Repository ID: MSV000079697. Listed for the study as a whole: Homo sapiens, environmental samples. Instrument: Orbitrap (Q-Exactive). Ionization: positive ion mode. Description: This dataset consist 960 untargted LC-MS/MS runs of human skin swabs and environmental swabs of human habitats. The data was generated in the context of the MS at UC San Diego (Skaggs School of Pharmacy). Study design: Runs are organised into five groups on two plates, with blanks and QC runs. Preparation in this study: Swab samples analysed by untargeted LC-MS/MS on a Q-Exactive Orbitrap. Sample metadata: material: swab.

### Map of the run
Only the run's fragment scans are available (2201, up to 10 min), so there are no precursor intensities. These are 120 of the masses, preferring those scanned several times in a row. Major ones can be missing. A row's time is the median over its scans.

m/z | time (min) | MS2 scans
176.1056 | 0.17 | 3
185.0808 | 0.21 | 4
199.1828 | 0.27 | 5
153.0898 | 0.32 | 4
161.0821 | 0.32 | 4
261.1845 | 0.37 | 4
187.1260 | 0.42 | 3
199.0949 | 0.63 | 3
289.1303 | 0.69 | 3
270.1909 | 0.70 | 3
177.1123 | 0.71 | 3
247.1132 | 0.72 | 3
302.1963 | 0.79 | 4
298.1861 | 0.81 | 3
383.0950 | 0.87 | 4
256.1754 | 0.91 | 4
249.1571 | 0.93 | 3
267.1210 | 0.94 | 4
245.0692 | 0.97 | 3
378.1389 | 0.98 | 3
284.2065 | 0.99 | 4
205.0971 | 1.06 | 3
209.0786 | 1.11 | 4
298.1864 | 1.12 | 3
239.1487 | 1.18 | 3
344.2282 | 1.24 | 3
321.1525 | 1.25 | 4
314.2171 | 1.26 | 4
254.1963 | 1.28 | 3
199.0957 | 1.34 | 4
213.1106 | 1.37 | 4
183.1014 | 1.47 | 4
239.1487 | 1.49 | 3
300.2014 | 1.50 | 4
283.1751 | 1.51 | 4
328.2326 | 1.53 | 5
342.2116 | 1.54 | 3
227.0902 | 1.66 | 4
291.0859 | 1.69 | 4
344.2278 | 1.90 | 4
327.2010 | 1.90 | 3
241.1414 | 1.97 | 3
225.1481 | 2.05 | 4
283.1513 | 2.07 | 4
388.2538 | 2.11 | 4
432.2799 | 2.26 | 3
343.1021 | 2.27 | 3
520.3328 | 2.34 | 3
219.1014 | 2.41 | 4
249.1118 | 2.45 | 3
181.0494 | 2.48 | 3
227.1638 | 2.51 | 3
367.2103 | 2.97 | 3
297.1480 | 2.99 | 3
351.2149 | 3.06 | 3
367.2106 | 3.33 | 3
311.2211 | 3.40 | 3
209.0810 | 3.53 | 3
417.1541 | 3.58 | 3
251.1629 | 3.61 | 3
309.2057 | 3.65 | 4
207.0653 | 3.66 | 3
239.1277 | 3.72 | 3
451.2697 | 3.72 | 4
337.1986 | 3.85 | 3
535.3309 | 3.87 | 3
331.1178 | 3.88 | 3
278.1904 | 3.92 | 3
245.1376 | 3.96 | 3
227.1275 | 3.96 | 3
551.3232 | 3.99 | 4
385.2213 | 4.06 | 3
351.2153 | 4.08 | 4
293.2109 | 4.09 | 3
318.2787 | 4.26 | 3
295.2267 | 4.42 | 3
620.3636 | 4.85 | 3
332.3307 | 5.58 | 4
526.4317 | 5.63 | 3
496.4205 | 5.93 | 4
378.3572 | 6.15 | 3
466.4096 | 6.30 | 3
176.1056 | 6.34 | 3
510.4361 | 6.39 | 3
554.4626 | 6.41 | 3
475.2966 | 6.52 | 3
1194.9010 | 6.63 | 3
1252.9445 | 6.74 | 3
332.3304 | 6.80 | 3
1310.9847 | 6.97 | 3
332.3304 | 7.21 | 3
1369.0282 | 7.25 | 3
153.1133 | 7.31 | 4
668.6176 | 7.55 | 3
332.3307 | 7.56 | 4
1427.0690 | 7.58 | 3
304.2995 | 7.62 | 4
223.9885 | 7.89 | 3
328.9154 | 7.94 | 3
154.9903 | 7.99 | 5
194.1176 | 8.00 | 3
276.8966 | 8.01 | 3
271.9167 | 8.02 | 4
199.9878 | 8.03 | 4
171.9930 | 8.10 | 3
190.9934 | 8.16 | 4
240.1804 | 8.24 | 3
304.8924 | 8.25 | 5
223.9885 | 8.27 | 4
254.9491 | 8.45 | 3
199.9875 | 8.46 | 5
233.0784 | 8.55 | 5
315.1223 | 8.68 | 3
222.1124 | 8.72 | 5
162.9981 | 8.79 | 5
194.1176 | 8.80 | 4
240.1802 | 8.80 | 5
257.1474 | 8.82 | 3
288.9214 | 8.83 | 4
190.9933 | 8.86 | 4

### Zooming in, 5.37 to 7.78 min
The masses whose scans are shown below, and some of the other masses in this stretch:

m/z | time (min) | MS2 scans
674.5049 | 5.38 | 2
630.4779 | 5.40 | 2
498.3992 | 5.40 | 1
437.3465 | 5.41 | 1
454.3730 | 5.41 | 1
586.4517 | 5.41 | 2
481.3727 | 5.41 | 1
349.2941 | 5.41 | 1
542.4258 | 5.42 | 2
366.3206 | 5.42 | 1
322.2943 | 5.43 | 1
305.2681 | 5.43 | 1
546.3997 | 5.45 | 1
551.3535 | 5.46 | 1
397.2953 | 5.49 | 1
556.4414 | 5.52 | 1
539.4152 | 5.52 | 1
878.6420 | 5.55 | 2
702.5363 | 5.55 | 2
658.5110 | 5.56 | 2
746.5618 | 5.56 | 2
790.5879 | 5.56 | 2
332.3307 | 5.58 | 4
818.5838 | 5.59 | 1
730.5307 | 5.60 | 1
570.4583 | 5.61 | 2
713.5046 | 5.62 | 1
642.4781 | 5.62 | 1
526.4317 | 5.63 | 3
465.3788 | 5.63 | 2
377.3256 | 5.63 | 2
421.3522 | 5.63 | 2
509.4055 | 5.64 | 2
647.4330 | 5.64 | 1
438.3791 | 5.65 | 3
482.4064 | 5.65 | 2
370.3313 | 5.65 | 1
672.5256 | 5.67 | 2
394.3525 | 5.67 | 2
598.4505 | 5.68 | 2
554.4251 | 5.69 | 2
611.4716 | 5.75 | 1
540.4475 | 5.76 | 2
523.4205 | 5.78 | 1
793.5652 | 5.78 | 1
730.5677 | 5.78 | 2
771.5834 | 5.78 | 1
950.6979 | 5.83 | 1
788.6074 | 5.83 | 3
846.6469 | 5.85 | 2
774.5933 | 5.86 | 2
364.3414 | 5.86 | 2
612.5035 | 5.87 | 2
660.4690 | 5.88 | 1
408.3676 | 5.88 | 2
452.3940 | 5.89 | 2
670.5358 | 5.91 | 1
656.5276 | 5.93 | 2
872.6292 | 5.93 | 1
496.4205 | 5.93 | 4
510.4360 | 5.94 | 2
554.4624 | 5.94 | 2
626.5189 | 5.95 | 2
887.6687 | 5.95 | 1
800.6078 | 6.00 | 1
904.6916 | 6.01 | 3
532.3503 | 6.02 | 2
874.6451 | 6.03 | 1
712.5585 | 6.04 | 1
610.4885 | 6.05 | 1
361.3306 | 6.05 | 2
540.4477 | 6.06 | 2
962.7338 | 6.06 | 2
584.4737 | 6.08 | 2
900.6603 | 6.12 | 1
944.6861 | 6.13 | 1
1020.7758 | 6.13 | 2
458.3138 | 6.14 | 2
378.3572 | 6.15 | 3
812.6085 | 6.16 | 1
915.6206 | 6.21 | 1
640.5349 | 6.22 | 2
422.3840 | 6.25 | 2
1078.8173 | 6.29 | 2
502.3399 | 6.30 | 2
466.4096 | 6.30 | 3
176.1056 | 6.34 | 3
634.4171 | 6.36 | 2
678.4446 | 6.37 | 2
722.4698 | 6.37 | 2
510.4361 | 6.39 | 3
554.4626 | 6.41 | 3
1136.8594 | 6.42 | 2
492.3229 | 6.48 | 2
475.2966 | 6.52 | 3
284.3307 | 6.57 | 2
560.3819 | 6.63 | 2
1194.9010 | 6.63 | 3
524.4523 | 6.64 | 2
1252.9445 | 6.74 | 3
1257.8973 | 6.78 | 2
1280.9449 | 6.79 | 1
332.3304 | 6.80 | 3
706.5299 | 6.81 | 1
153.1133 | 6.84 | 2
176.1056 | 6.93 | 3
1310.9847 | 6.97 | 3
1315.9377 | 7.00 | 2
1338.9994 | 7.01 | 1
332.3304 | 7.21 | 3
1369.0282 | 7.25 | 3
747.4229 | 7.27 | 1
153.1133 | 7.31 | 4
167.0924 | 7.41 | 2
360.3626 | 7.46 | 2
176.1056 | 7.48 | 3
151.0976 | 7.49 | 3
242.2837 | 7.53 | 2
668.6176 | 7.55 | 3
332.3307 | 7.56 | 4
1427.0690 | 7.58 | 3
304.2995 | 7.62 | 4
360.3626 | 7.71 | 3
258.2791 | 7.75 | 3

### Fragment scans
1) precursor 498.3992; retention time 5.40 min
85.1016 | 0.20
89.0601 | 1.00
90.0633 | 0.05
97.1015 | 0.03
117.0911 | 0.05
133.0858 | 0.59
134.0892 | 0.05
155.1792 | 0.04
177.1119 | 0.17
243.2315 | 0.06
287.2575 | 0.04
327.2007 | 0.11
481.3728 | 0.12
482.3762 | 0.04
[M+NH4]+ of C25H52O8; a weak lead is CCCCCCCCCCCOCCOCCOCCOCCOCCOCCOCCO or something close to it.
Annotated peaks: m/z 481.3728 C25H53O8+ (NH3 lost); m/z 327.2007 C14H31O8+; m/z 243.2315 C15H31O2+; m/z 177.1119 C8H17O4+; m/z 117.0911 C6H13O2+; m/z 89.0601 C4H9O2+; m/z 85.1016 C6H13+

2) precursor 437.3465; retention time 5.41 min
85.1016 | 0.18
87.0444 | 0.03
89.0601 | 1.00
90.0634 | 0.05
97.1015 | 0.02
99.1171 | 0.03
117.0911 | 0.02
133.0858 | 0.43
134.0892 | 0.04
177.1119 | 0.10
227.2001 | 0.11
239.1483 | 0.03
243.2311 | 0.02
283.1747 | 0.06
C23H49O7+; most likely C23H48O7 as [M+H]+. No structure assigned.
Chance of each structure for C23H48O7 [M+H]+: CCCCCCCCCCCOCCOCCOCCOCCOCCOCCO 0.47; not listed 0.53
Annotated peaks: m/z 283.1747 C12H27O7+; m/z 227.2001 C14H27O2+; m/z 177.1119 C8H17O4+; m/z 89.0601 C4H9O2+; m/z 85.1016 C6H13+

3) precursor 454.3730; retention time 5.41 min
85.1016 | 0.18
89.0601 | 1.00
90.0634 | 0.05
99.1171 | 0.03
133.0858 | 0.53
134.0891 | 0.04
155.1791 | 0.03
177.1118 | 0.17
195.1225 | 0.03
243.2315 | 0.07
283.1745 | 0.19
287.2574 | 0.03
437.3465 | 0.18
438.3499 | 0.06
Elutes with scan 2, and together they fit one molecule, C23H48O7, as [M+H]+ there and [M+NH4]+ here. [M+NH4]+ of C23H48O7; a weak lead is CCCCCCCCCCCOCCOCCOCCOCCOCCOCCO or something close to it. Likely class: Organooxygen compounds.
Annotated peaks: m/z 437.3465 C23H49O7+ (NH3 lost); m/z 283.1745 C12H27O7+; m/z 243.2315 C15H31O2+; m/z 177.1118 C8H17O4+; m/z 89.0601 C4H9O2+; m/z 85.1016 C6H13+

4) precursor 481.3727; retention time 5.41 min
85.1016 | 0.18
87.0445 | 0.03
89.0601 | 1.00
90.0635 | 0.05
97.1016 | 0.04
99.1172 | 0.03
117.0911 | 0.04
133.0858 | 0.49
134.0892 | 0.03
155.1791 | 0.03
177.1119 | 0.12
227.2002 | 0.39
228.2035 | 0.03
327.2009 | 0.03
Elutes with scan 1, and together they fit one molecule, C25H52O8, as [M+NH4]+ there and [M+H]+ here. That would make the ion C25H53O8+.
Chance of each structure for C25H52O8 [M+H]+: CCCCCCCCCCCOCCOCCOCCOCCOCCOCCOCCO 0.34; not listed 0.66
Annotated peaks: m/z 227.2002 C14H27O2+; m/z 177.1119 C8H17O4+; m/z 89.0601 C4H9O2+; m/z 85.1016 C6H13+

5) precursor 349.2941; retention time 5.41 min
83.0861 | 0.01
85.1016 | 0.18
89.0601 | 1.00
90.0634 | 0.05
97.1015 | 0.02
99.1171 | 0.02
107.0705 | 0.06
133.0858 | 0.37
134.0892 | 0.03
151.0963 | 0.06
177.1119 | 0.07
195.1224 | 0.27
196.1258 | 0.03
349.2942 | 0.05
Composition C19H41O5+; not identified further.
Annotated peaks: m/z 349.2942 C19H41O5+ (precursor); m/z 195.1224 C8H19O5+; m/z 151.0963 C6H15O4+; m/z 107.0705 C4H11O3+; m/z 85.1016 C6H13+

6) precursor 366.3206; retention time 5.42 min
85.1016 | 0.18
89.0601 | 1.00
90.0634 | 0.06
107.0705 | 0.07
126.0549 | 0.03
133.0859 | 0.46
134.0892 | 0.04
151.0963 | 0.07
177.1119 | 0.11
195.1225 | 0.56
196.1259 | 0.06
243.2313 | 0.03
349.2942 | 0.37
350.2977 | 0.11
C19H44NO5+; most likely C19H40O5 as [M+NH4]+. No structure assigned.
Chance of each structure for C19H40O5 [M+NH4]+: 2-[2-[2-(2-undecoxyethoxy)ethoxy]ethoxy]ethanol, CCCCCCCCCCCOCCOCCOCCOCCO 0.49; not listed 0.51
Annotated peaks: m/z 349.2942 C19H41O5+ (NH3 lost); m/z 195.1225 C8H19O5+; m/z 151.0963 C6H15O4+; m/z 107.0705 C4H11O3+; m/z 85.1016 C6H13+

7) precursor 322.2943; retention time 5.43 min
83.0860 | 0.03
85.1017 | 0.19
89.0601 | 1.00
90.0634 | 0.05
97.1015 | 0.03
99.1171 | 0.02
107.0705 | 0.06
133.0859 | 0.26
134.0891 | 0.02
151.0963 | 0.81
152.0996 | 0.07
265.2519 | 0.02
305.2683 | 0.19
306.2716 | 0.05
[M+NH4]+ of C17H36O4; a weak lead is 2-[2-(2-undecoxyethoxy)ethoxy]ethanol, CCCCCCCCCCCOCCOCCOCCO or something close to it.
Annotated peaks: m/z 305.2683 C17H37O4+ (NH3 lost); m/z 151.0963 C6H15O4+; m/z 107.0705 C4H11O3+; m/z 85.1017 C6H13+

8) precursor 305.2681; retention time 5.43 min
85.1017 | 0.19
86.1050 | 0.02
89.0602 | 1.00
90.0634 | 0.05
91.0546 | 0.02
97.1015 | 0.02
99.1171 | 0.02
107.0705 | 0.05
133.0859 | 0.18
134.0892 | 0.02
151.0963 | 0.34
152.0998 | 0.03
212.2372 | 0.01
Appears at about the same time as scan 7, and together they fit one molecule, C17H36O4, as [M+NH4]+ there and [M+H]+ here. That would make the ion C17H37O4+.
Annotated peaks: m/z 151.0963 C6H15O4+; m/z 107.0705 C4H11O3+; m/z 85.1017 C6H13+

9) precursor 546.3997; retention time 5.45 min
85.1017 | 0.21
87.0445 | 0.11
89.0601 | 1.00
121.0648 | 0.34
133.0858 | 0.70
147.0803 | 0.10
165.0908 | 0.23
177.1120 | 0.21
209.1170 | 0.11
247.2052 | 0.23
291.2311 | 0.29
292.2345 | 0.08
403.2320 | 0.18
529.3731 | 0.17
[M+NH4]+ of C29H52O8; a weak lead is CCCCCCCCCc1ccc(OCCOCCOCCOCCOCCOCCOCCO)cc1 or something close to it. Likely class: Benzene and substituted derivatives.
Chance of each structure for C29H52O8 [M+NH4]+: CCCCCCCCCc1ccc(OCCOCCOCCOCCOCCOCCOCCO)cc1 0.22; CCCCCCC(C)(C)c1ccc(OCCOCCOCCOCCOCCOCCOCCO)cc1 0.18; not listed 0.60
Annotated peaks: m/z 529.3731 C29H53O8+ (NH3 lost); m/z 403.2320 C20H35O8+; m/z 291.2311 C19H31O2+; m/z 247.2052 C17H27O+; m/z 209.1170 C12H17O3+; m/z 165.0908 C10H13O2+; m/z 147.0803 C10H11O+; m/z 121.0648 C8H9O+; m/z 87.0445 C4H7O2+; m/z 85.1017 C6H13+

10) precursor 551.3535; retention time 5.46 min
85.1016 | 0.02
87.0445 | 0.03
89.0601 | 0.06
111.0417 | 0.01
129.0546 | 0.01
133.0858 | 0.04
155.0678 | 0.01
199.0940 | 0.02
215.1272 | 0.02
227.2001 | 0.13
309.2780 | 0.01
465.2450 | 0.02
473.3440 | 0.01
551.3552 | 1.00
Elutes with scan 9, and together they fit one molecule, C29H52O8, as [M+NH4]+ there and [M+Na]+ here. So this ion is probably C29H52NaO8+.
Chance of each structure for C29H52O8 [M+Na]+: CCCCCCC(C)(C)c1ccc(OCCOCCOCCOCCOCCOCCOCCO)cc1 0.49; CCC(C)(C)CC(C)(C)c1ccc(OCCOCCOCCOCCOCCOCCOCCO)cc1 (in silico) 0.04; not listed 0.47
Annotated peaks: m/z 551.3552 C29H52NaO8+ (precursor); m/z 465.2450 C23H38NaO8+ (C6H14 lost); m/z 227.2001 C14H27O2+; m/z 215.1272 C11H19O4+; m/z 199.0940 C8H16NaO4+; m/z 155.0678 C6H12NaO3+; m/z 129.0546 C6H9O3+; m/z 111.0417 C4H8NaO2+; m/z 87.0445 C4H7O2+; m/z 85.1016 C6H13+

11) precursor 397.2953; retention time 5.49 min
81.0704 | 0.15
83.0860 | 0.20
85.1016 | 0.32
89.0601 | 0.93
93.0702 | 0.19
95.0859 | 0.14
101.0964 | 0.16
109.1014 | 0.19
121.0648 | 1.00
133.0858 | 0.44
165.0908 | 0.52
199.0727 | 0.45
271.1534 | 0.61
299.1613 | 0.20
C23H41O5+; most likely C23H40O5 as [M+H]+. No structure assigned.
Chance of each structure for C23H40O5 [M+H]+: nonoxynol 4, CCCCCCCCCc1ccc(OCCOCCOCCOCCO)cc1 0.29; CCCCCCC(C)(C)c1ccc(OCCOCCOCCOCCO)cc1 0.12; not listed 0.59
Annotated peaks: m/z 271.1534 C14H23O5+; m/z 165.0908 C10H13O2+; m/z 121.0648 C8H9O+; m/z 109.1014 C8H13+; m/z 101.0964 C6H13O+; m/z 95.0859 C7H11+; m/z 93.0702 C7H9+; m/z 85.1016 C6H13+; m/z 83.0860 C6H11+; m/z 81.0704 C6H9+

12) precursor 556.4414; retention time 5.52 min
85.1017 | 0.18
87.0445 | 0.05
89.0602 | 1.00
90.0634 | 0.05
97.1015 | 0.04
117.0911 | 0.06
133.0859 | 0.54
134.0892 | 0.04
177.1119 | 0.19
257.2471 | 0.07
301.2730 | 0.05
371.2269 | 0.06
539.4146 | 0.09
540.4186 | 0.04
[M+NH4]+ of C28H58O9; a weak lead is Octaethylene glycol monododecyl ether, CCCCCCCCCCCCOCCOCCOCCOCCOCCOCCOCCOCCO or something close to it. Likely class: Organooxygen compounds.
Annotated peaks: m/z 539.4146 C28H59O9+ (NH3 lost); m/z 371.2269 C16H35O9+; m/z 301.2730 C18H37O3+; m/z 257.2471 C16H33O2+; m/z 177.1119 C8H17O4+; m/z 117.0911 C6H13O2+; m/z 89.0602 C4H9O2+; m/z 87.0445 C4H7O2+; m/z 85.1017 C6H13+

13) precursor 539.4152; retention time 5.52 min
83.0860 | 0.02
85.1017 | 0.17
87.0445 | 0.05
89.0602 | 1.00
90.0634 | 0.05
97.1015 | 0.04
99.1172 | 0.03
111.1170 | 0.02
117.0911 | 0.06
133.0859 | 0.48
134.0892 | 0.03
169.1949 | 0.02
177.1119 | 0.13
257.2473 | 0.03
Comes out with scan 12, and together they fit one molecule, C28H58O9, as [M+NH4]+ there and [M+H]+ here. So this ion is probably C28H59O9+.
Annotated peaks: m/z 177.1119 C8H17O4+; m/z 117.0911 C6H13O2+; m/z 89.0602 C4H9O2+; m/z 87.0445 C4H7O2+; m/z 85.1017 C6H13+

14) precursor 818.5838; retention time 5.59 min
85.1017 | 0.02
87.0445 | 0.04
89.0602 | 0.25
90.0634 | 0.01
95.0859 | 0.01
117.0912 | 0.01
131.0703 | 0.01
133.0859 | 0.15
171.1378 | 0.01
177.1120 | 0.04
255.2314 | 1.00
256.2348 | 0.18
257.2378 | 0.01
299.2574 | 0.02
[M+NH4]+ of C40H80O15; probably CCCCCCCCCCCCCC(=O)OCCOCCOCCOCCOCCOCCOCCOCCOCCOCCOCCOCCOCCO or a near isomer.
Annotated peaks: m/z 255.2314 C16H31O2+; m/z 177.1120 C8H17O4+; m/z 89.0602 C4H9O2+; m/z 87.0445 C4H7O2+

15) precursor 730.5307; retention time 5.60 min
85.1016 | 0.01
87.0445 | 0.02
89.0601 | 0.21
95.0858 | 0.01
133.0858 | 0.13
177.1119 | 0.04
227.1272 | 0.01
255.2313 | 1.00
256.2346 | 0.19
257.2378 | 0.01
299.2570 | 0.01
[M+NH4]+ of C36H72O13; probably CCCCCCCCCCCCCC(=O)OCCOCCOCCOCCOCCOCCOCCOCCOCCOCCOCCO or a near isomer. Likely class: Fatty Acyls.
Annotated peaks: m/z 255.2313 C16H31O2+; m/z 89.0601 C4H9O2+

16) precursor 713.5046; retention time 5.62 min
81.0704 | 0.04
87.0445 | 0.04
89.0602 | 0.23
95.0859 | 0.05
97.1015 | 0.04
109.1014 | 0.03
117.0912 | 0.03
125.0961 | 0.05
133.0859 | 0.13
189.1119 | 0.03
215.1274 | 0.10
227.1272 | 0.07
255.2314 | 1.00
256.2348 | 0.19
Appears at about the same time as scan 15, and together they fit one molecule, C36H72O13, as [M+NH4]+ there and [M+H]+ here. [M+H]+ of C36H72O13; a weak lead is CCCCCCCCCCCCCC(=O)OCCOCCOCCOCCOCCOCCOCCOCCOCCOCCOCCO or something close to it.
Annotated peaks: m/z 255.2314 C16H31O2+; m/z 227.1272 C12H19O4+; m/z 215.1274 C11H19O4+; m/z 125.0961 C8H13O+; m/z 97.1015 C7H13+; m/z 95.0859 C7H11+; m/z 89.0602 C4H9O2+; m/z 87.0445 C4H7O2+

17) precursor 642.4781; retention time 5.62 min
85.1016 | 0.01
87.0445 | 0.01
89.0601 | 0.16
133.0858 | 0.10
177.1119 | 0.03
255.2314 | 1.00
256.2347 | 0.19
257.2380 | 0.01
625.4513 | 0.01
[M+NH4]+ of C32H64O11; a weak lead is CCCCCCCCCCCCCC(=O)OCCOCCOCCOCCOCCOCCOCCOCCOCCO or something close to it.
Annotated peaks: m/z 255.2314 C16H31O2+; m/z 89.0601 C4H9O2+

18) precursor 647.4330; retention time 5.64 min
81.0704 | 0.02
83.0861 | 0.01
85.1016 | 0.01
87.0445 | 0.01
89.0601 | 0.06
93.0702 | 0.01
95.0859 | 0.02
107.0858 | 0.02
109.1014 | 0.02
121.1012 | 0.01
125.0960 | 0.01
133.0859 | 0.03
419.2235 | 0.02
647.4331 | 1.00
Elutes with scan 17, and the two masses fit one molecule, C32H64O11, as [M+NH4]+ there and [M+Na]+ here. So this ion is probably C32H64NaO11+.
Annotated peaks: m/z 647.4331 C32H64NaO11+ (precursor); m/z 419.2235 C18H36NaO9+; m/z 125.0960 C8H13O+; m/z 121.1012 C9H13+; m/z 109.1014 C8H13+; m/z 107.0858 C8H11+; m/z 95.0859 C7H11+; m/z 93.0702 C7H9+; m/z 89.0601 C4H9O2+; m/z 87.0445 C4H7O2+; m/z 85.1016 C6H13+; m/z 83.0861 C6H11+; m/z 81.0704 C6H9+

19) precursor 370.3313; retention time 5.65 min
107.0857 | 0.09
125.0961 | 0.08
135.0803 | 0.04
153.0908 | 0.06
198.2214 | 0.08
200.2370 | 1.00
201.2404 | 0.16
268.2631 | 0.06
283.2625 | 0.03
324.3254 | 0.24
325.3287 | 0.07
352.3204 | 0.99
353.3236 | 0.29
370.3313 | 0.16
C22H44NO3+; most likely C22H43NO3 as [M+H]+. No structure assigned.
Annotated peaks: m/z 370.3313 C22H44NO3+ (precursor); m/z 352.3204 C22H42NO2+ (H2O lost); m/z 324.3254 C21H42NO+ (CH2O2 lost); m/z 268.2631 C17H34NO+; m/z 200.2370 C13H30N+; m/z 198.2214 C13H28N+; m/z 153.0908 C9H13O2+; m/z 135.0803 C9H11O+; m/z 125.0961 C8H13O+; m/z 107.0857 C8H11+

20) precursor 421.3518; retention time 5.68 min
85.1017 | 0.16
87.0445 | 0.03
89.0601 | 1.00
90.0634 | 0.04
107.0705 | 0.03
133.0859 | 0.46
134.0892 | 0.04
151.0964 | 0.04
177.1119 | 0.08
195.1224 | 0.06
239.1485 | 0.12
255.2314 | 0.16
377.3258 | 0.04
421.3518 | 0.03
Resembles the [M+H]+ spectrum of Laureth-5 (CCCCCCCCCCCCOCCOCCOCCOCCOCCO, m/z 407.3367); the precursor differs by +CH2. Formula C23H48O6, [M+H]+. The scaffold is a hypothesis.
Annotated peaks: m/z 421.3518 C23H49O6+ (precursor); m/z 239.1485 C10H23O6+; m/z 195.1224 C8H19O5+; m/z 151.0964 C6H15O4+; m/z 87.0445 C4H7O2+; m/z 85.1017 C6H13+

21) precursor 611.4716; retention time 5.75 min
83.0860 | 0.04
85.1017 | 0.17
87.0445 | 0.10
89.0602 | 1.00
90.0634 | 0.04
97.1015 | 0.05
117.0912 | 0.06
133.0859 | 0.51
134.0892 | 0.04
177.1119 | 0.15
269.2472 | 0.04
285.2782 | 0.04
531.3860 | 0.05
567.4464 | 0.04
C32H67O10+; most likely C32H66O10 as [M+H]+. No structure assigned.
Chance of each structure for C32H66O10 [M+H]+: CCCCCCCCCCCCCCOCCOCCOCCOCCOCCOCCOCCOCCOCCO 0.28; not listed 0.72
Annotated peaks: m/z 567.4464 C30H63O9+ (C2H4O lost); m/z 269.2472 C17H33O2+; m/z 177.1119 C8H17O4+; m/z 117.0912 C6H13O2+; m/z 97.1015 C7H13+; m/z 89.0602 C4H9O2+; m/z 87.0445 C4H7O2+; m/z 85.1017 C6H13+

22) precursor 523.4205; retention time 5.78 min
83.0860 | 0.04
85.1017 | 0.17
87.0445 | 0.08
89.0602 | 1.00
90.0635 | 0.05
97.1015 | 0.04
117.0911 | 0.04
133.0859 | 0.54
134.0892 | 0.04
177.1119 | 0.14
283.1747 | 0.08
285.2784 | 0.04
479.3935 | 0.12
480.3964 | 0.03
C28H59O8+; most likely C28H58O8 as [M+H]+. No structure assigned.
Chance of each structure for C28H58O8 [M+H]+: CCCCCCCCCCCCCCOCCOCCOCCOCCOCCOCCOCCO 0.47; not listed 0.53
Annotated peaks: m/z 479.3935 C26H55O7+ (C2H4O lost); m/z 285.2784 C18H37O2+; m/z 283.1747 C12H27O7+; m/z 117.0911 C6H13O2+; m/z 87.0445 C4H7O2+; m/z 85.1017 C6H13+

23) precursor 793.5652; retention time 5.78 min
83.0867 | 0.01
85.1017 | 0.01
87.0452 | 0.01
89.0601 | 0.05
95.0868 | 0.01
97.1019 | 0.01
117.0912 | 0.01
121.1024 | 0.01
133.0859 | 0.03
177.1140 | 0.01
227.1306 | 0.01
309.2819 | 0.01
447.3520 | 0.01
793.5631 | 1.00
[M+Na]+ of C40H82O13; a weak lead is CCCCCCCCCCCCCCCCOCCOCCOCCOCCOCCOCCOCCOCCOCCOCCOCCOCCO or something close to it. This ion alone may not settle the call.
Annotated peaks: m/z 793.5631 C40H82NaO13+ (precursor); m/z 117.0912 C6H13O2+; m/z 97.1019 C7H13+; m/z 89.0601 C4H9O2+; m/z 85.1017 C6H13+

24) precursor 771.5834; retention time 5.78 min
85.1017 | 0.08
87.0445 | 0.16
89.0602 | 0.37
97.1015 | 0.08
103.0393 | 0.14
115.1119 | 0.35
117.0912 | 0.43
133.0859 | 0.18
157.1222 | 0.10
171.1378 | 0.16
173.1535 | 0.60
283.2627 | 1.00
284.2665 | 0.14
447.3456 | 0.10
Elutes with scan 23, and together they fit one molecule, C40H82O13, as [M+Na]+ there and [M+H]+ here. The ion is then C40H83O13+.
Annotated peaks: m/z 283.2627 C18H35O2+; m/z 173.1535 C10H21O2+; m/z 171.1378 C10H19O2+; m/z 157.1222 C9H17O2+; m/z 117.0912 C6H13O2+; m/z 115.1119 C7H15O+; m/z 103.0393 C4H7O3+; m/z 97.1015 C7H13+; m/z 89.0602 C4H9O2+; m/z 87.0445 C4H7O2+; m/z 85.1017 C6H13+

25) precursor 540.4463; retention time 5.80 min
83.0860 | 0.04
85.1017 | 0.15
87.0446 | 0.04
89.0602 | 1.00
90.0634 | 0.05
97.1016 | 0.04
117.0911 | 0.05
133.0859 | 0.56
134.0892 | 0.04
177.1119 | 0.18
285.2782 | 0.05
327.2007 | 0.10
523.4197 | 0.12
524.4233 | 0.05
Appears at about the same time as scan 22, and the two masses fit one molecule, C28H58O8, as [M+H]+ there and [M+NH4]+ here. [M+NH4]+ of C28H58O8; a weak lead is CCCCCCCCCCCCCCOCCOCCOCCOCCOCCOCCOCCO or something close to it.
Annotated peaks: m/z 523.4197 C28H59O8+ (NH3 lost); m/z 327.2007 C14H31O8+; m/z 285.2782 C18H37O2+; m/z 117.0911 C6H13O2+; m/z 97.1016 C7H13+; m/z 85.1017 C6H13+

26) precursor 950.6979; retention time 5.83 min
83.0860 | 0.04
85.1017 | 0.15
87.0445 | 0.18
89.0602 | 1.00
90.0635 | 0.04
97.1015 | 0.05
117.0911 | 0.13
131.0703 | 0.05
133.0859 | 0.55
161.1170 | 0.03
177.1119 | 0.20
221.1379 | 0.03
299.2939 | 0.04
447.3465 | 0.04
C47H100NO17+; most likely C47H96O17 as [M+NH4]+. No structure assigned.
Chance of each structure for C47H96O17 [M+NH4]+: CCCCCCCCCCCCCCCOCCOCCOCCOCCOCCOCCOCCOCCOCCOCCOCCOCCOCCOCCOCCOCCO 0.29; not listed 0.71
Annotated peaks: m/z 177.1119 C8H17O4+; m/z 131.0703 C6H11O3+; m/z 117.0911 C6H13O2+; m/z 97.1015 C7H13+; m/z 89.0602 C4H9O2+; m/z 87.0445 C4H7O2+; m/z 85.1017 C6H13+; m/z 83.0860 C6H11+

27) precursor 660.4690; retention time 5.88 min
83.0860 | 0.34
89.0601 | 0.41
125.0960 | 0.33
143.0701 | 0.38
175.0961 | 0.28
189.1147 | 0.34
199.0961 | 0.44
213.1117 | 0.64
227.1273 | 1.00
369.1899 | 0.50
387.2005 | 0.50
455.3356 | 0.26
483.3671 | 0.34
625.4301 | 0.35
Composition C35H66NO10+; not identified further. Likely class: Glycerolipids.
Annotated peaks: m/z 625.4301 C35H61O9+ (H2O + NH3 lost); m/z 483.3671 C28H51O6+; m/z 455.3356 C26H47O6+; m/z 387.2005 C19H31O8+; m/z 227.1273 C12H19O4+; m/z 213.1117 C11H17O4+; m/z 199.0961 C10H15O4+; m/z 189.1147 C12H15NO+•; m/z 175.0961 C8H15O4+; m/z 143.0701 C7H11O3+; m/z 125.0960 C8H13O+; m/z 83.0860 C6H11+

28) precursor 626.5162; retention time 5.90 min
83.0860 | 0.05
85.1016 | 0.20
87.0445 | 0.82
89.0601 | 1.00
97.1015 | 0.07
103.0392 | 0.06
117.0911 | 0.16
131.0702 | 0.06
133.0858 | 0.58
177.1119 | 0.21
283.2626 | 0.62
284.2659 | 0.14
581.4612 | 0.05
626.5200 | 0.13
C33H72NO9+; most likely C33H68O9 as [M+NH4]+. No structure assigned.
Chance of each structure for C33H68O9 [M+NH4]+: CCCCCCCCCCCCCCCCCOCCOCCOCCOCCOCCOCCOCCOCCO 0.44; CCCCCCCCCCCCCCCOCCOCCOCCOCCOCCOCCOCCOCCOCC 0.03; not listed 0.53
Annotated peaks: m/z 626.5200 C33H72NO9+ (precursor); m/z 581.4612 C31H65O9+ (C2H7N lost); m/z 283.2626 C18H35O2+; m/z 131.0702 C6H11O3+; m/z 117.0911 C6H13O2+; m/z 103.0392 C4H7O3+; m/z 97.1015 C7H13+; m/z 87.0445 C4H7O2+; m/z 85.1016 C6H13+; m/z 83.0860 C6H11+

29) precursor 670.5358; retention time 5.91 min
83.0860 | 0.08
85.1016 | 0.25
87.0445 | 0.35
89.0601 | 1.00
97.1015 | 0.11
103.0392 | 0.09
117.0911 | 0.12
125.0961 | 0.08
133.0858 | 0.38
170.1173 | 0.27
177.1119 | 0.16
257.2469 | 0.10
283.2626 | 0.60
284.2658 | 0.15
Small ions: 117.0911 C6H13O2+, 103.0392 C4H7O3+, 97.1015 C7H13+, 89.0601 C4H9O2+, 87.0445 C4H7O2+, 85.1016 C6H13+, 83.0860 C6H11+.

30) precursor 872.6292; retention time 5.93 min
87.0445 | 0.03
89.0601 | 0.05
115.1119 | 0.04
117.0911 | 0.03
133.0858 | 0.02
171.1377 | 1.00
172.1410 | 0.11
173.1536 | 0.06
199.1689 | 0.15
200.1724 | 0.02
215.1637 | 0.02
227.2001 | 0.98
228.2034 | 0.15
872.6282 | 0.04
[M+NH4]+ of C44H86O15; probably CCCCCCCCCCCC(=O)OCCOCCOCCOCCOCCOCCOCCOCCOCCOCCOCCOCCOC(=O)CCCCCCC or a near isomer.
Annotated peaks: m/z 872.6282 C44H90NO15+ (precursor); m/z 227.2001 C14H27O2+; m/z 199.1689 C12H23O2+; m/z 173.1536 C10H21O2+; m/z 171.1377 C10H19O2+; m/z 89.0601 C4H9O2+

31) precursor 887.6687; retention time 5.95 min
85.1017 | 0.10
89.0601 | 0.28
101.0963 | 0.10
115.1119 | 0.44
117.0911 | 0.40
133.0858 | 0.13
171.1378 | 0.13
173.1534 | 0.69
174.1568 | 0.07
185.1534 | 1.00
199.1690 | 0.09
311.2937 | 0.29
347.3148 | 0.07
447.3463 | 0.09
Ion formula probably C46H95O15+.
Chance of each structure for C46H94O15 [M+H]+: CCCCOCC(C)OCC(C)OCC(C)OCC(C)OCC(C)OCC(C)OCC(C)OCC(C)OCC(C)OCC(C)OCC(C)OCC(C)OCC(C)OCC(C)O 0.18; CCCCOC(C)COC(C)COC(C)COC(C)COC(C)COC(C)COC(C)COC(C)COC(C)COC(C)COC(C)COC(C)COC(C)COC(C)CO 0.12; not listed 0.70
Annotated peaks: m/z 447.3463 C28H47O4+; m/z 347.3148 C20H43O4+; m/z 311.2937 C20H39O2+; m/z 199.1690 C12H23O2+; m/z 185.1534 C11H21O2+; m/z 173.1534 C10H21O2+; m/z 171.1378 C10H19O2+; m/z 117.0911 C6H13O2+; m/z 115.1119 C7H15O+; m/z 101.0963 C6H13O+; m/z 89.0601 C4H9O2+; m/z 85.1017 C6H13+

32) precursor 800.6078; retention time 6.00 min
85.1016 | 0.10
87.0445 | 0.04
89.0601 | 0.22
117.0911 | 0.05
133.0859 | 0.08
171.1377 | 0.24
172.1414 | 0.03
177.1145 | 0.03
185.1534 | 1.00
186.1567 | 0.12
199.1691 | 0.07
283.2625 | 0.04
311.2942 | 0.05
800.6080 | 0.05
[M+NH4]+ of C41H82O13; a weak lead is CCCCCCCCCCOCCOCCOCCOCCOCCOCCOCCOCCOCCOCCOCCOC(=O)CCCCCCCC or something close to it.
Annotated peaks: m/z 800.6080 C41H86NO13+ (precursor); m/z 311.2942 C20H39O2+; m/z 283.2625 C18H35O2+; m/z 199.1691 C12H23O2+; m/z 185.1534 C11H21O2+; m/z 171.1377 C10H19O2+; m/z 117.0911 C6H13O2+; m/z 89.0601 C4H9O2+; m/z 87.0445 C4H7O2+; m/z 85.1016 C6H13+

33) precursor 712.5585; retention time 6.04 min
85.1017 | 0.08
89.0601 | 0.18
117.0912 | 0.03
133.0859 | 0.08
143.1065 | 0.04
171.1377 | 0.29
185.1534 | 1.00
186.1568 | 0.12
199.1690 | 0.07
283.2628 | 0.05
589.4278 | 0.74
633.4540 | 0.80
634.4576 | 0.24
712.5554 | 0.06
Ion formula probably C37H78NO11+. This scan alone may not settle the call. Some main peaks are unassigned, so the spectrum may be mixed.

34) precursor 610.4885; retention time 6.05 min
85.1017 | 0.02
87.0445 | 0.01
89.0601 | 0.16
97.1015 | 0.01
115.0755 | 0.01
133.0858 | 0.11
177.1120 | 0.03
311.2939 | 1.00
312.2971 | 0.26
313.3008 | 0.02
[M+NH4]+ of C32H64O9; a weak lead is CCCCCCCCCCCCCCCCCC(=O)OCCOCCOCCOCCOCCOCCOCCO or something close to it.
Annotated peaks: m/z 311.2939 C20H39O2+

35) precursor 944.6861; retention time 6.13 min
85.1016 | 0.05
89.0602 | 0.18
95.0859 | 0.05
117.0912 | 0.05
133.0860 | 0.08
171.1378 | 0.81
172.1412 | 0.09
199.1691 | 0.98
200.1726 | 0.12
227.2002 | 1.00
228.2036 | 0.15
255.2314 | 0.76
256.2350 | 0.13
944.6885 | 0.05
C48H98NO16+; most likely C48H94O16 as [M+NH4]+. No structure assigned.
Chance of each structure for C48H94O16 [M+NH4]+: CCCCCCCCCCCCCC(=O)OCCOCCOCCOCCOCCOCCOCCOCCOCCOCCOCCOCCOCCOC(=O)CCCCCCC (in silico) 0.11; CCCCCCCCCCCC(=O)OCCOCCOCCOCCOCCOCCOCCOCCOCCOCCOCCOCCOCCOC(=O)CCCCCCCCC (in silico) 0.10; not listed 0.79
Annotated peaks: m/z 944.6885 C48H98NO16+ (precursor); m/z 255.2314 C16H31O2+; m/z 227.2002 C14H27O2+; m/z 199.1691 C12H23O2+; m/z 171.1378 C10H19O2+; m/z 117.0912 C6H13O2+; m/z 95.0859 C7H11+; m/z 89.0602 C4H9O2+; m/z 85.1016 C6H13+

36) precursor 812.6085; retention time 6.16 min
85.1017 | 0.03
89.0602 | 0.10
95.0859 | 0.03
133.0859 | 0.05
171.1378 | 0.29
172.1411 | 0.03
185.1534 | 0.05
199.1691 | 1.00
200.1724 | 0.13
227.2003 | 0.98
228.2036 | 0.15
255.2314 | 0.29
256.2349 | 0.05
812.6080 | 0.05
[M+NH4]+ of C42H82O13; probably CCCCCCCCCCCC(=O)OCCOCCOCCOCCOCCOCCOCCOCCOCCOCCOC(=O)CCCCCCCCC or a near isomer.
Annotated peaks: m/z 812.6080 C42H86NO13+ (precursor); m/z 255.2314 C16H31O2+; m/z 227.2003 C14H27O2+; m/z 199.1691 C12H23O2+; m/z 185.1534 C11H21O2+; m/z 171.1378 C10H19O2+; m/z 89.0602 C4H9O2+

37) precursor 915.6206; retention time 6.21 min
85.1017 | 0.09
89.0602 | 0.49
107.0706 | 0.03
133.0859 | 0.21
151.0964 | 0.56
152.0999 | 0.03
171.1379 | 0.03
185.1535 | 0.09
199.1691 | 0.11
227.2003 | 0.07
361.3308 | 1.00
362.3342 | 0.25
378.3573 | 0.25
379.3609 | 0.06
Small ions: 89.0602 C4H9O2+, 85.1017 C6H13+.

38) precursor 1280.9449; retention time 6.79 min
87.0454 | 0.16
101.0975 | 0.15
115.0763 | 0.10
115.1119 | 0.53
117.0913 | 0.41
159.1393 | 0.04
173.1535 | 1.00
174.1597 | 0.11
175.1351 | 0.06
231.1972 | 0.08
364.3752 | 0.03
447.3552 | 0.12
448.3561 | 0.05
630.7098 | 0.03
Small ions: 117.0913 C6H13O2+, 115.1119 C7H15O+, 115.0763 C6H11O2+.

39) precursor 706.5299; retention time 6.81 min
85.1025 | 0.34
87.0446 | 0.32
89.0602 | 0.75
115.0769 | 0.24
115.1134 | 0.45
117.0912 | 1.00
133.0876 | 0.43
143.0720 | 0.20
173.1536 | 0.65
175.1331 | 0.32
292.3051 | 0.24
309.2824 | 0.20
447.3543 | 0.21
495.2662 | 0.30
Small ions: 117.0912 C6H13O2+, 89.0602 C4H9O2+, 87.0446 C4H7O2+.

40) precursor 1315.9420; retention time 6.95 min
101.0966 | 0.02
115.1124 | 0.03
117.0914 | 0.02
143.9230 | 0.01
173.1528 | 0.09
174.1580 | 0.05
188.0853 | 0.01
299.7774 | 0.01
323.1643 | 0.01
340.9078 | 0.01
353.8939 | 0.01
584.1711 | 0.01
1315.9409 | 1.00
Small ions: 117.0914 C6H13O2+, 115.1124 C7H15O+, 101.0966 C6H13O+.

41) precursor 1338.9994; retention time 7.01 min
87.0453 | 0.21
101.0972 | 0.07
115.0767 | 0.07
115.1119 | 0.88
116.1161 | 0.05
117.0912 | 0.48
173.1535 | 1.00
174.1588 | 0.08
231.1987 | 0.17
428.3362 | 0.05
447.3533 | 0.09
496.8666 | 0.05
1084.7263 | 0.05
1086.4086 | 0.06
Small ions: 117.0912 C6H13O2+, 115.1119 C7H15O+.

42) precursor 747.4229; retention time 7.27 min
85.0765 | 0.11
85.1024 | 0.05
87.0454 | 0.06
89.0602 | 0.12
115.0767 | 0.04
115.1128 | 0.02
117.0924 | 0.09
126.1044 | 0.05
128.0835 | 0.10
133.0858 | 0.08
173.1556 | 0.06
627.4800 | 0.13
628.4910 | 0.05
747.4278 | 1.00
Small ions: 89.0602 C4H9O2+, 85.0765 C4H9N2+.

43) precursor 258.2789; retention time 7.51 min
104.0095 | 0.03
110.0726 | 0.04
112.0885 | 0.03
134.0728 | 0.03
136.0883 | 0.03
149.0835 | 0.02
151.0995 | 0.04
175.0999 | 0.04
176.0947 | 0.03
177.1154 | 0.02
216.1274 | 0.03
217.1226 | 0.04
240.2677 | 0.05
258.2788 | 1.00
Ion formula probably C16H36NO+. The call may need more than this one scan.

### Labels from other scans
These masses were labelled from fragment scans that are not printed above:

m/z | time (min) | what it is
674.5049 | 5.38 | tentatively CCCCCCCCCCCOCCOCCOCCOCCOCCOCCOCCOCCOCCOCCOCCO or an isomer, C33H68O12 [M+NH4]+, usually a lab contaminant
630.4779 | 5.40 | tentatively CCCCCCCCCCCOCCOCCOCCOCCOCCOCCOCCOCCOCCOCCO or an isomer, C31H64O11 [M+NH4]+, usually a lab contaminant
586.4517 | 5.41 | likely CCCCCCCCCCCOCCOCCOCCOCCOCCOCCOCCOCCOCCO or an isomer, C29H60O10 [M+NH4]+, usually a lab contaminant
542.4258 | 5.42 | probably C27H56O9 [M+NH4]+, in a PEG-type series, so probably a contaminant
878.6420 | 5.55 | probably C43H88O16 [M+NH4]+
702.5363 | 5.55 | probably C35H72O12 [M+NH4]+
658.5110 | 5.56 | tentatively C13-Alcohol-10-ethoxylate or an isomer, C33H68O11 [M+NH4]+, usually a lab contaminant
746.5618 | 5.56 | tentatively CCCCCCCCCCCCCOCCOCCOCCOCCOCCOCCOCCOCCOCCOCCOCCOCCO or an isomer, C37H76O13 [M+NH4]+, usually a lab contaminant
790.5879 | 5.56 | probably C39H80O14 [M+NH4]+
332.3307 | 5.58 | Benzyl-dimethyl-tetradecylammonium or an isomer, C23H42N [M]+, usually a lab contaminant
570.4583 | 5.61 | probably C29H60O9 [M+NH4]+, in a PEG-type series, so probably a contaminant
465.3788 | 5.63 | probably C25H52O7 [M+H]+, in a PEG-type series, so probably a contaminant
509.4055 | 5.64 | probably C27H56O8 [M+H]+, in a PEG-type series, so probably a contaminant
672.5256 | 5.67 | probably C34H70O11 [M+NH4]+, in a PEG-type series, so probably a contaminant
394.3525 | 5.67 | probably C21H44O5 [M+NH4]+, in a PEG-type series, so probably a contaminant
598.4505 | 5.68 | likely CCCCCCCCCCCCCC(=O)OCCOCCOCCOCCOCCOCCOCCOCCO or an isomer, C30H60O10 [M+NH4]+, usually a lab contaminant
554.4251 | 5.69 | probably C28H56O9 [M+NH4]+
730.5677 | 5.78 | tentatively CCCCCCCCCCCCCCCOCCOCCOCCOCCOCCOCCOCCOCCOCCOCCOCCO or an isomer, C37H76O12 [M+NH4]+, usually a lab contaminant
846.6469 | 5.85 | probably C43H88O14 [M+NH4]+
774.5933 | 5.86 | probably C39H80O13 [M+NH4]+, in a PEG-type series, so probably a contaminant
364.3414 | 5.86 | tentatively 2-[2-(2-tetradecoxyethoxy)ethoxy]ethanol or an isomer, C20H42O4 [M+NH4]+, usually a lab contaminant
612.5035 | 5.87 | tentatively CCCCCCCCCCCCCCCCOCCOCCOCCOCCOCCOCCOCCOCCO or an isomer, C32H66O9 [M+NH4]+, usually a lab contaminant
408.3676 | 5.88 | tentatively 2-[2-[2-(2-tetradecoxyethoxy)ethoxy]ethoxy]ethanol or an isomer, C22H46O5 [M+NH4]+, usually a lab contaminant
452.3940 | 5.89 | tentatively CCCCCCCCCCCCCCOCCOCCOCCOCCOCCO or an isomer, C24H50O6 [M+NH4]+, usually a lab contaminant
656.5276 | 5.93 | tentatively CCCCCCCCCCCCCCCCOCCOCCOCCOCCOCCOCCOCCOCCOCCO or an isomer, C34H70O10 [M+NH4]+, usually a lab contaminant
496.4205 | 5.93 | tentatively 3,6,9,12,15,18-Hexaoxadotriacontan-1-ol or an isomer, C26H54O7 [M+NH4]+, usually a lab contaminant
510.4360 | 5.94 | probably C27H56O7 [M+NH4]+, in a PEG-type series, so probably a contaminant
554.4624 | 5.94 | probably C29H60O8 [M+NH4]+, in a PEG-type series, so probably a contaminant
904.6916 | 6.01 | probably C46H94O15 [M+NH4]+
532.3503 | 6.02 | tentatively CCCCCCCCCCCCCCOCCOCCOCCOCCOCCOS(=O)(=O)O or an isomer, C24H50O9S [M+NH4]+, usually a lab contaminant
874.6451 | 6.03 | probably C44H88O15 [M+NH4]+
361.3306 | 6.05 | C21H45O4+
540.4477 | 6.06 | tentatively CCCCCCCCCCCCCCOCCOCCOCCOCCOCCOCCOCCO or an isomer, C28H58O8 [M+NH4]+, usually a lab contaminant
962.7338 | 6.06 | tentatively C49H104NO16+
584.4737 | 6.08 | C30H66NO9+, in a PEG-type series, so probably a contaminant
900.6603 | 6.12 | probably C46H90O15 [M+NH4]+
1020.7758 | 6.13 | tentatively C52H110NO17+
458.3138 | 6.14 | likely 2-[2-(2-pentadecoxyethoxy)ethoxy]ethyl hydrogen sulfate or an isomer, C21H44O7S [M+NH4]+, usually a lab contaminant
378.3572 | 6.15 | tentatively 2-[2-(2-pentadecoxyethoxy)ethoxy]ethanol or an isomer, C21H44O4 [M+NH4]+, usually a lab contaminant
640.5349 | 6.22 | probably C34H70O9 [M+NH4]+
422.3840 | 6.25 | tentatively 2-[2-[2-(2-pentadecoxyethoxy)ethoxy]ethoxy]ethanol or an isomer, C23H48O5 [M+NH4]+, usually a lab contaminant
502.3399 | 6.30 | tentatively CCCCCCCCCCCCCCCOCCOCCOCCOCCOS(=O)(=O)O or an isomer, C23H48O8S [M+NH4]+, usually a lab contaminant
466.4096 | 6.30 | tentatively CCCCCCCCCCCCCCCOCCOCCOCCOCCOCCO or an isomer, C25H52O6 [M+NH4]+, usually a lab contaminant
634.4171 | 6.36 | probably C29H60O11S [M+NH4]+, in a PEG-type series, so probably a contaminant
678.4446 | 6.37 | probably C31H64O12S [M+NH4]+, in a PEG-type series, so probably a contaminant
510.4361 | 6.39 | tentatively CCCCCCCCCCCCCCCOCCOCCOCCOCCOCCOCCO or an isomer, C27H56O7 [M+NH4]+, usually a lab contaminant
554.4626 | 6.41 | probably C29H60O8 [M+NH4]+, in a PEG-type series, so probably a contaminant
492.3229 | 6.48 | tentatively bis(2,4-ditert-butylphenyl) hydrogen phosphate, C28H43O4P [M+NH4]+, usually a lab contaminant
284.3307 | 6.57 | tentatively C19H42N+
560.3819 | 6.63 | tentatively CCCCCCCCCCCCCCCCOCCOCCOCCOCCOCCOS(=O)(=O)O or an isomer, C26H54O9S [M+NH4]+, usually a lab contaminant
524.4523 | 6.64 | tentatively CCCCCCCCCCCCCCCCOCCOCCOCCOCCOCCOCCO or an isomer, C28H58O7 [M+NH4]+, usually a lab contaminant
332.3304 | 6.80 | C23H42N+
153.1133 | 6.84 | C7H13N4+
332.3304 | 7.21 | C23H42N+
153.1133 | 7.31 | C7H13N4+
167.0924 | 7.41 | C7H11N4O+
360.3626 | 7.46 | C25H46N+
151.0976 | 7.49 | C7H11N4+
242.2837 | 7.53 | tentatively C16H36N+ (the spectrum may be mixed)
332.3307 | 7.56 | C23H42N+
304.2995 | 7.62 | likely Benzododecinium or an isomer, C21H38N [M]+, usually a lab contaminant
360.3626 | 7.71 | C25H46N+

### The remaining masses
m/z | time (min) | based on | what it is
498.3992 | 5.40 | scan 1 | tentatively CCCCCCCCCCCOCCOCCOCCOCCOCCOCCOCCO or an isomer, C25H52O8 [M+NH4]+, usually a lab contaminant
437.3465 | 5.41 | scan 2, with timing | probably [M+H]+ of the molecule that gives 454.3730 (tentatively CCCCCCCCCCCOCCOCCOCCOCCOCCOCCO or an isomer), usually a lab contaminant
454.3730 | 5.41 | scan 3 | tentatively CCCCCCCCCCCOCCOCCOCCOCCOCCOCCO or an isomer, C23H48O7 [M+NH4]+, usually a lab contaminant
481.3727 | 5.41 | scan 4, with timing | probably [M+H]+ of the molecule that gives 498.3992 (tentatively CCCCCCCCCCCOCCOCCOCCOCCOCCOCCOCCO or an isomer), usually a lab contaminant
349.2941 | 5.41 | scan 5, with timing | probably [M+H]+ of the molecule that gives 366.3206 (C19H40O5), in a PEG-type series, so probably a contaminant
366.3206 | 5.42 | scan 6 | probably C19H40O5 [M+NH4]+, in a PEG-type series, so probably a contaminant
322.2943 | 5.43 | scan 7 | tentatively 2-[2-(2-undecoxyethoxy)ethoxy]ethanol or an isomer, C17H36O4 [M+NH4]+, usually a lab contaminant
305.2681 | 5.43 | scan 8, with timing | probably [M+H]+ of the molecule that gives 322.2943 (tentatively 2-[2-(2-undecoxyethoxy)ethoxy]ethanol or an isomer), usually a lab contaminant
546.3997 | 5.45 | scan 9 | tentatively CCCCCCCCCc1ccc(OCCOCCOCCOCCOCCOCCOCCO)cc1 or an isomer, C29H52O8 [M+NH4]+, usually a lab contaminant
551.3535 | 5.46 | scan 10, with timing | probably [M+Na]+ of the molecule that gives 546.3997 (tentatively CCCCCCCCCc1ccc(OCCOCCOCCOCCOCCOCCOCCO)cc1 or an isomer), usually a lab contaminant
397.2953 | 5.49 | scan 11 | probably C23H40O5 [M+H]+
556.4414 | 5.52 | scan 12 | tentatively Octaethylene glycol monododecyl ether or an isomer, C28H58O9 [M+NH4]+, usually a lab contaminant
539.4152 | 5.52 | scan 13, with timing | probably [M+H]+ of the molecule that gives 556.4414 (tentatively Octaethylene glycol monododecyl ether or an isomer), usually a lab contaminant
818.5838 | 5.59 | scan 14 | likely CCCCCCCCCCCCCC(=O)OCCOCCOCCOCCOCCOCCOCCOCCOCCOCCOCCOCCOCCO or an isomer, C40H80O15 [M+NH4]+, usually a lab contaminant
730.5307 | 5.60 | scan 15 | likely CCCCCCCCCCCCCC(=O)OCCOCCOCCOCCOCCOCCOCCOCCOCCOCCOCCO or an isomer, C36H72O13 [M+NH4]+, usually a lab contaminant
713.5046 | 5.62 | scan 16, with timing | probably [M+H]+ of the molecule that gives 730.5307 (C36H72O13), usually a lab contaminant
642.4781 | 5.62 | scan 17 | tentatively CCCCCCCCCCCCCC(=O)OCCOCCOCCOCCOCCOCCOCCOCCOCCO or an isomer, C32H64O11 [M+NH4]+, usually a lab contaminant
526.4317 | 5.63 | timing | probably [M+NH4]+ of the molecule that gives 509.4055 (C27H56O8), in a PEG-type series, so probably a contaminant
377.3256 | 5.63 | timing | probably [M+H]+ of the molecule that gives 394.3525 (C21H44O5), in a PEG-type series, so probably a contaminant
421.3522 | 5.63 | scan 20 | probably C23H48O6 [M+H]+, in a PEG-type series, so probably a contaminant
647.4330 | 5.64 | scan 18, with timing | probably [M+Na]+ of the molecule that gives 642.4781 (C32H64O11), usually a lab contaminant
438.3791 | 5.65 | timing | probably [M+NH4]+ of the molecule that gives 421.3522 (C23H48O6), in a PEG-type series, so probably a contaminant
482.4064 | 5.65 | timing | probably [M+NH4]+ of the molecule that gives 465.3788 (C25H52O7), in a PEG-type series, so probably a contaminant
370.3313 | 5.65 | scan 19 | probably C22H43NO3 [M+H]+
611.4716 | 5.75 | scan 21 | probably C32H66O10 [M+H]+
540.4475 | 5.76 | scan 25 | tentatively CCCCCCCCCCCCCCOCCOCCOCCOCCOCCOCCOCCO or an isomer, C28H58O8 [M+NH4]+, usually a lab contaminant
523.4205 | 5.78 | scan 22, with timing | probably [M+H]+ of the molecule that gives 540.4475 (tentatively CCCCCCCCCCCCCCOCCOCCOCCOCCOCCOCCOCCO or an isomer), usually a lab contaminant
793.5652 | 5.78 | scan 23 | tentatively CCCCCCCCCCCCCCCCOCCOCCOCCOCCOCCOCCOCCOCCOCCOCCOCCOCCO or an isomer, C40H82O13 [M+Na]+, usually a lab contaminant
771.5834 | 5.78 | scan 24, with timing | probably [M+H]+ of the molecule that gives 793.5652 (C40H82O13), usually a lab contaminant
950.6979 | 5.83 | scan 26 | probably C47H96O17 [M+NH4]+, in a PEG-type series, so probably a contaminant
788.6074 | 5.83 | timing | probably [M+NH4]+ of the molecule that gives 793.5652 (C40H82O13), usually a lab contaminant
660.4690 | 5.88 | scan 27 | C35H66NO10+
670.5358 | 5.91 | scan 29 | not assigned
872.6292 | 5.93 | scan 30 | likely CCCCCCCCCCCC(=O)OCCOCCOCCOCCOCCOCCOCCOCCOCCOCCOCCOCCOC(=O)CCCCCCC or an isomer, C44H86O15 [M+NH4]+, usually a lab contaminant
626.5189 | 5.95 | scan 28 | probably C33H68O9 [M+NH4]+
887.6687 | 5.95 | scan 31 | tentatively C46H95O15+
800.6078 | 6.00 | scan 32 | tentatively CCCCCCCCCCOCCOCCOCCOCCOCCOCCOCCOCCOCCOCCOCCOC(=O)CCCCCCCC or an isomer, C41H82O13 [M+NH4]+, usually a lab contaminant
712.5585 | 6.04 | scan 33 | tentatively C37H78NO11+ (the spectrum may be mixed)
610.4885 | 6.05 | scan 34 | tentatively CCCCCCCCCCCCCCCCCC(=O)OCCOCCOCCOCCOCCOCCOCCO or an isomer, C32H64O9 [M+NH4]+, usually a lab contaminant
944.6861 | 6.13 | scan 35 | probably C48H94O16 [M+NH4]+
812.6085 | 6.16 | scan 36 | likely CCCCCCCCCCCC(=O)OCCOCCOCCOCCOCCOCCOCCOCCOCCOCCOC(=O)CCCCCCCCC or an isomer, C42H82O13 [M+NH4]+, usually a lab contaminant
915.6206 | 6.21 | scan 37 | not assigned
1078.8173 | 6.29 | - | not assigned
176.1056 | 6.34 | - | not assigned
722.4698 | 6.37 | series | probably a PEG-type polymer or detergent, one of a series with steps of C2H4O
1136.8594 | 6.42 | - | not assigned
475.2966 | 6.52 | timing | probably [M+H]+ of the molecule that gives 492.3229 (C28H43O4P), usually a lab contaminant
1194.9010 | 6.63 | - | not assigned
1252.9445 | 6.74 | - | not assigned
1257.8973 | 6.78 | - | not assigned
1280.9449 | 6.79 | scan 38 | not assigned
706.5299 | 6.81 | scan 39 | not assigned
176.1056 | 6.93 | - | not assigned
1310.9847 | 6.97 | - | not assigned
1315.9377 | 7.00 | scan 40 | not assigned
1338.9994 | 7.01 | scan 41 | not assigned
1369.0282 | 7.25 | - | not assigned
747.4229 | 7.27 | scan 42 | not assigned
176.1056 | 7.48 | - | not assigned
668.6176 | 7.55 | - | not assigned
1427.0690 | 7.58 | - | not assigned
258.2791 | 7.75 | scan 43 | tentatively C16H36NO+

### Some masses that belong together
- At 5.40 min, 2 masses probably come from one molecule, tentatively CCCCCCCCCCCOCCOCCOCCOCCOCCOCCOCCO or an isomer (C25H52O8), usually a lab contaminant: 498.3992 [M+NH4]+ and 481.3727 [M+H]+.
- At 5.41 min, 2 masses probably come from one molecule, tentatively CCCCCCCCCCCOCCOCCOCCOCCOCCOCCO or an isomer (C23H48O7), usually a lab contaminant: 454.3730 [M+NH4]+ and 437.3465 [M+H]+.
- At 5.42 min, 2 masses probably come from one molecule, C19H40O5, in a PEG-type series, so probably a contaminant: 366.3206 [M+NH4]+ and 349.2941 [M+H]+.
- At 5.43 min, 2 masses probably come from one molecule, tentatively 2-[2-(2-undecoxyethoxy)ethoxy]ethanol or an isomer (C17H36O4), usually a lab contaminant: 322.2943 [M+NH4]+ and 305.2681 [M+H]+.
- At 5.45 min, 2 masses probably come from one molecule, tentatively CCCCCCCCCc1ccc(OCCOCCOCCOCCOCCOCCOCCO)cc1 or an isomer (C29H52O8), usually a lab contaminant: 546.3997 [M+NH4]+ and 551.3535 [M+Na]+.
- At 5.52 min, 2 masses probably come from one molecule, tentatively Octaethylene glycol monododecyl ether or an isomer (C28H58O9), usually a lab contaminant: 556.4414 [M+NH4]+ and 539.4152 [M+H]+.
- At 5.60 min, 2 masses probably come from one molecule, likely CCCCCCCCCCCCCC(=O)OCCOCCOCCOCCOCCOCCOCCOCCOCCOCCOCCO or an isomer (C36H72O13), usually a lab contaminant: 730.5307 [M+NH4]+ and 713.5046 [M+H]+.
- At 5.62 min, 2 masses probably come from one molecule, tentatively CCCCCCCCCCCCCC(=O)OCCOCCOCCOCCOCCOCCOCCOCCOCCO or an isomer (C32H64O11), usually a lab contaminant: 642.4781 [M+NH4]+ and 647.4330 [M+Na]+.
- At 5.63 min, 2 masses probably come from one molecule, C25H52O7, in a PEG-type series, so probably a contaminant: 465.3788 [M+H]+ and 482.4064 [M+NH4]+.
- At 5.63 min, 2 masses probably come from one molecule, C23H48O6, in a PEG-type series, so probably a contaminant: 421.3522 [M+H]+ and 438.3791 [M+NH4]+.
- At 5.64 min, 2 masses probably come from one molecule, C27H56O8, in a PEG-type series, so probably a contaminant: 509.4055 [M+H]+ and 526.4317 [M+NH4]+.
- At 5.67 min, 2 masses probably come from one molecule, C21H44O5, in a PEG-type series, so probably a contaminant: 394.3525 [M+NH4]+ and 377.3256 [M+H]+.
- At 5.76 min, 2 masses probably come from one molecule, tentatively CCCCCCCCCCCCCCOCCOCCOCCOCCOCCOCCOCCO or an isomer (C28H58O8), usually a lab contaminant: 540.4475 [M+NH4]+ and 523.4205 [M+H]+.
- At 5.78 min, 3 masses probably come from one molecule, tentatively CCCCCCCCCCCCCCCCOCCOCCOCCOCCOCCOCCOCCOCCOCCOCCOCCOCCO or an isomer (C40H82O13), usually a lab contaminant: 793.5652 [M+Na]+, 771.5834 [M+H]+ and 788.6074 [M+NH4]+.
- At 6.48 min, 2 masses probably come from one molecule, tentatively bis(2,4-ditert-butylphenyl) hydrogen phosphate (C28H43O4P), usually a lab contaminant: 492.3229 [M+NH4]+ and 475.2966 [M+H]+.